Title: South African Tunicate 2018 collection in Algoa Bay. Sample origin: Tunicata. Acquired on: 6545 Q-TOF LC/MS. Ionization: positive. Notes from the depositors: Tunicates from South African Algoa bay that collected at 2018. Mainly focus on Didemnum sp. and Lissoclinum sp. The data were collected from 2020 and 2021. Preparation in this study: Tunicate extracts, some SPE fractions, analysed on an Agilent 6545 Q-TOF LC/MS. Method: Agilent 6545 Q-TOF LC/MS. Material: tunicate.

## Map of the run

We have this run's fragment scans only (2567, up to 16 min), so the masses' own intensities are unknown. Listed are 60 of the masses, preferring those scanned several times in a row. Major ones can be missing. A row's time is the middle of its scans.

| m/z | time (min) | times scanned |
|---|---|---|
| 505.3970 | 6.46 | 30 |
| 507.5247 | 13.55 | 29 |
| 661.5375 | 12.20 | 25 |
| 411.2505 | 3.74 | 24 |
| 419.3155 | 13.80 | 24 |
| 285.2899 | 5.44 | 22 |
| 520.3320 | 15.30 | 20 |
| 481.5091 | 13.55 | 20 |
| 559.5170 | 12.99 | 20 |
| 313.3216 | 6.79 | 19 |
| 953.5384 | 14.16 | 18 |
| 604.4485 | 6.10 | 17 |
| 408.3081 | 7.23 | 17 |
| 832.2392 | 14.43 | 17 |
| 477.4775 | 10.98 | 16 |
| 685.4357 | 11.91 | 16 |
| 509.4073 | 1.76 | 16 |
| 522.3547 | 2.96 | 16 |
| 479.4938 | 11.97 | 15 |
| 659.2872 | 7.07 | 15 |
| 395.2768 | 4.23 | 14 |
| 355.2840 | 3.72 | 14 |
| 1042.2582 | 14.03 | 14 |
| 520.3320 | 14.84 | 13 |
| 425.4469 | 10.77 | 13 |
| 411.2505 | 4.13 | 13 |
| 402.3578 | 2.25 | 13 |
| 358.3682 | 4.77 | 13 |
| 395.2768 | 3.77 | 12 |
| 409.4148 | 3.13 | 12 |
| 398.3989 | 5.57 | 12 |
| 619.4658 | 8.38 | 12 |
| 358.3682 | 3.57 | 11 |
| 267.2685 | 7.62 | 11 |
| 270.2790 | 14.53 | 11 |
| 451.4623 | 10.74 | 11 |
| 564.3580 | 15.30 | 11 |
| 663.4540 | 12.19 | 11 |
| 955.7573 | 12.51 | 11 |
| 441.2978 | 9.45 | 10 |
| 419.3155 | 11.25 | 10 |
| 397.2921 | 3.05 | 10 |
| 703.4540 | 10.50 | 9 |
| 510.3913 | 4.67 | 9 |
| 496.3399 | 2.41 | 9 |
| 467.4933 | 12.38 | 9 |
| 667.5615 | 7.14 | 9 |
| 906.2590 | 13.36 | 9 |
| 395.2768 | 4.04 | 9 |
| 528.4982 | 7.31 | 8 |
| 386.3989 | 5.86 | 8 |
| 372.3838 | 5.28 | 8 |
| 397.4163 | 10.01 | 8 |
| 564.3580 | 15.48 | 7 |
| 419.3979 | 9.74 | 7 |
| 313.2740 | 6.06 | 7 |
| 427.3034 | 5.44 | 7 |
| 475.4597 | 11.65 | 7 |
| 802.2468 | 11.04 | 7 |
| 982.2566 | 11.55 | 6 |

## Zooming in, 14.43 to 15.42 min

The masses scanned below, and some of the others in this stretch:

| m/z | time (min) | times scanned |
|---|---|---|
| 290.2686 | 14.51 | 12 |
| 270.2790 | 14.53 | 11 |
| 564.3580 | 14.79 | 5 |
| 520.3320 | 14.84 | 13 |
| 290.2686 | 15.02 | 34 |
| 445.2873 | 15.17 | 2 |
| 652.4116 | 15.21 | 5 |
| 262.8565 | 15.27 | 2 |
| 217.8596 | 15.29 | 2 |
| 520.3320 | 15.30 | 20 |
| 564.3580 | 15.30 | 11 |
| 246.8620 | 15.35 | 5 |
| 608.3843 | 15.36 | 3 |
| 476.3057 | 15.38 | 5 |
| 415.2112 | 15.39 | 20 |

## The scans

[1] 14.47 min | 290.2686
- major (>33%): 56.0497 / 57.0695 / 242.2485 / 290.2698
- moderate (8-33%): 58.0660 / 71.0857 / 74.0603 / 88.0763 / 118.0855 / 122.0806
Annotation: Tentatively N,N-bis(2-hydroxyethyl)dodecan-1-amine oxide, CCCCCCCCCCCC[N+]([O-])(CCO)CCO or a related isomer (C16H35NO3, [M+H]+). (p = 0.51). Likely class: Organonitrogen compounds.
Chance of each structure for C16H35NO3 [M+H]+: N,N-bis(2-hydroxyethyl)dodecan-1-amine oxide, CCCCCCCCCCCC[N+]([O-])(CCO)CCO, p=43% | something else, p=57%
Annotated peaks: m/z 56.0497 C3H6N+ | m/z 57.0695 C4H9+ | m/z 58.0660 C3H8N+ | m/z 71.0857 C5H11+ | m/z 74.0603 C3H8NO+ | m/z 88.0763 C4H10NO+ | m/z 118.0855 C5H12NO2+ loss of C11H24O | m/z 122.0806 C4H12NO3+ loss of C12H24 | m/z 242.2485 C15H32NO+ loss of CH4O2 | m/z 290.2698 C16H36NO3+ (precursor)

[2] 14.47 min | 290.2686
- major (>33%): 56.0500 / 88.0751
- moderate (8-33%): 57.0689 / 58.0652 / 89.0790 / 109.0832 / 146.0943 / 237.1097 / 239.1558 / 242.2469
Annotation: The ion is C16H36NO3+. (p = 0.97). Likely class: Organonitrogen compounds.
Annotated peaks: m/z 56.0500 C3H6N+ | m/z 57.0689 C4H9+ | m/z 58.0652 C3H8N+ | m/z 88.0751 C4H10NO+ | m/z 242.2469 C15H32NO+ loss of CH4O2

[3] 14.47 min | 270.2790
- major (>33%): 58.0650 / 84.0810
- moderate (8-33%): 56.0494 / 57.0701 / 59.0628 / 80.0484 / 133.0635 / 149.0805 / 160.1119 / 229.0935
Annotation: C17H36NO+; most likely C17H35NO as [M+H]+. No structure assigned. (p = 0.71).
Annotated peaks: m/z 56.0494 C3H6N+ | m/z 57.0701 C4H9+ | m/z 58.0650 C3H8N+ | m/z 84.0810 C5H10N+ loss of C12H26O

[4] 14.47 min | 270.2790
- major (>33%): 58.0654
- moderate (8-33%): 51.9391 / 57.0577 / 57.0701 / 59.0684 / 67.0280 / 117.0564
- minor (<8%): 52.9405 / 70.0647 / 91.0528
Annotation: C17H36NO+; most likely C17H36NO as [M]+. No structure assigned. This scan alone may not settle the call. (p = 0.83).
Chance of each structure for C17H36NO [M]+: dodecyl-[(E)-3-hydroxyprop-1-enyl]-dimethylazanium, CCCCCCCCCCCC[N+](C)(C)C=CCO, p=24% | dodecyl-dimethyl-(oxiran-2-ylmethyl)azanium, CCCCCCCCCCCC[N+](C)(C)CC1CO1, p=9% | dodecyl-dimethyl-(2-oxopropyl)azanium, CCCCCCCCCCCC[N+](C)(C)CC(C)=O, p=3% | something else, p=64%
Annotated peaks: m/z 57.0701 C4H9+ | m/z 58.0654 C3H8N+ | m/z 70.0647 C4H8N+

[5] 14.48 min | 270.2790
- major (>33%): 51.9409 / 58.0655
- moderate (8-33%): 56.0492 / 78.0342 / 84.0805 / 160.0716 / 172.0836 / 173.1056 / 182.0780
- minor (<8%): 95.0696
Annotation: Best ion formula, uncertain: C17H36NO+. (p = 0.55).
Annotated peaks: m/z 56.0492 C3H6N+ | m/z 58.0655 C3H8N+ | m/z 84.0805 C5H10N+ loss of C12H26O

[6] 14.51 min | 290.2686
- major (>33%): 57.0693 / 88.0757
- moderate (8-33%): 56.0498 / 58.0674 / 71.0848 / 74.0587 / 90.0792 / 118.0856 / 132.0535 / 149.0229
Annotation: The ion is C16H36NO3+. (p = 0.97). Likely class: Organonitrogen compounds.
Annotated peaks: m/z 56.0498 C3H6N+ | m/z 57.0693 C4H9+ | m/z 71.0848 C5H11+ | m/z 88.0757 C4H10NO+ | m/z 118.0856 C5H12NO2+ loss of C11H24O

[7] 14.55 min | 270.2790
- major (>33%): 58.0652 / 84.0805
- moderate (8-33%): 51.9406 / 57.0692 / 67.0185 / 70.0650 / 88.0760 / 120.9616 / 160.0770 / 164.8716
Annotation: The ion is C17H36NO+. (p = 0.97).
Annotated peaks: m/z 57.0692 C4H9+ | m/z 58.0652 C3H8N+ | m/z 70.0650 C4H8N+ | m/z 84.0805 C5H10N+ loss of C12H26O | m/z 88.0760 C4H10NO+ loss of C13H26

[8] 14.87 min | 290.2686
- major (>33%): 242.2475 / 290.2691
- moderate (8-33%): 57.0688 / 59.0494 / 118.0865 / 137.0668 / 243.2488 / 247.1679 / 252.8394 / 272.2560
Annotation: The ion is C16H36NO3+. (p = 0.97).
Annotated peaks: m/z 57.0688 C4H9+ | m/z 59.0494 C3H7O+ | m/z 118.0865 C5H12NO2+ loss of C11H24O | m/z 242.2475 C15H32NO+ loss of CH4O2 | m/z 290.2691 C16H36NO3+ (precursor)

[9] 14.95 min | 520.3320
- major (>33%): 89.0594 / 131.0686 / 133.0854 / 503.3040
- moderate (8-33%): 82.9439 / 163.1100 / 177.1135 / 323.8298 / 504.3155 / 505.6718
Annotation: The ion is C22H50NO12+. (p = 0.94).
Annotated peaks: m/z 89.0594 C4H9O2+ | m/z 133.0854 C6H13O3+ | m/z 177.1135 C11H15NO+• | m/z 503.3040 C22H47O12+ loss of NH3

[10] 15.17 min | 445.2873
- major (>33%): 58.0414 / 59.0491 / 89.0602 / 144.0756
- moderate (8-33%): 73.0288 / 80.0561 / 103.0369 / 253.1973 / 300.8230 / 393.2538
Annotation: Low-mass fragments fit 144.0756 C5H10N3O2+, 89.0602 C4H9O2+, 73.0288 C3H5O2+, 59.0491 C3H7O+. Possible markers: 89.0602 (polyethylene glycol unit).

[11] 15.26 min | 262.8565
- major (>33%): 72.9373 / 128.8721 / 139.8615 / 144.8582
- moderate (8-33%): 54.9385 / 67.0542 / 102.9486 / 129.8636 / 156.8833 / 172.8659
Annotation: Reads as inorganic or metal-containing ion. (p = 0.65)

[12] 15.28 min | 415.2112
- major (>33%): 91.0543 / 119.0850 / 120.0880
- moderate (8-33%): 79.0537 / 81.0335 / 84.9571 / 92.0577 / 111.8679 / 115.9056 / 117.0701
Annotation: The ion is C24H31O6+. (p = 0.98).
Chance of each structure: Schizandrin, COc1cc2c(c(OC)c1OC)-c1c(cc(OC)c(OC)c1OC)CC(C)(O)C(C)C2 as [M+H-H2O]+, p=9% | CCc1ccc(C2OC3COC(c4ccc(CC)cc4)OC3C(C(O)CO)O2)cc1 as [M+H]+, p=5% | something else, p=86%
Annotated peaks: m/z 79.0537 C6H7+ | m/z 81.0335 C5H5O+ | m/z 91.0543 C7H7+ | m/z 117.0701 C9H9+ | m/z 119.0850 C9H11+

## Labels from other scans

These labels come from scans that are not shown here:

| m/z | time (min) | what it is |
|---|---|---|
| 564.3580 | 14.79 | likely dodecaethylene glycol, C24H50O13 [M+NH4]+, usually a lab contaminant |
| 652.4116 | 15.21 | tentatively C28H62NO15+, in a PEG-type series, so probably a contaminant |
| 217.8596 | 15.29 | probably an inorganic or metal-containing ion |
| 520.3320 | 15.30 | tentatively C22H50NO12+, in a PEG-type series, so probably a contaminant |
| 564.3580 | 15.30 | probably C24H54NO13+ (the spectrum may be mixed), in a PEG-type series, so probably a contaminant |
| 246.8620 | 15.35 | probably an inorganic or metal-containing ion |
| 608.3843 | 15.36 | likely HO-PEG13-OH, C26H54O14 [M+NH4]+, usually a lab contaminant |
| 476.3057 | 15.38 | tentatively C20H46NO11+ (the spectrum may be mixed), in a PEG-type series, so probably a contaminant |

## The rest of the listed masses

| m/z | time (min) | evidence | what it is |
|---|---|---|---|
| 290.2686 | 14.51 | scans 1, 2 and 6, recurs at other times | tentatively N,N-bis(2-hydroxyethyl)dodecan-1-amine oxide or an isomer, C16H35NO3 [M+H]+, usually a lab contaminant (perhaps background, or a peak's tail) |
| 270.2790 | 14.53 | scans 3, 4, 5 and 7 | probably C17H35NO [M+H]+ |
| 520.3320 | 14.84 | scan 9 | C22H50NO12+, in a PEG-type series, so probably a contaminant |
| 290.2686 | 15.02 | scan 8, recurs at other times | C16H36NO3+ (perhaps background, or a peak's tail) |
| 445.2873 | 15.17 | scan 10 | unknown |
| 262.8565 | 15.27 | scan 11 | probably an inorganic or metal-containing ion |
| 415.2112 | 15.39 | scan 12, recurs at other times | C24H31O6+ (perhaps background, or a peak's tail) |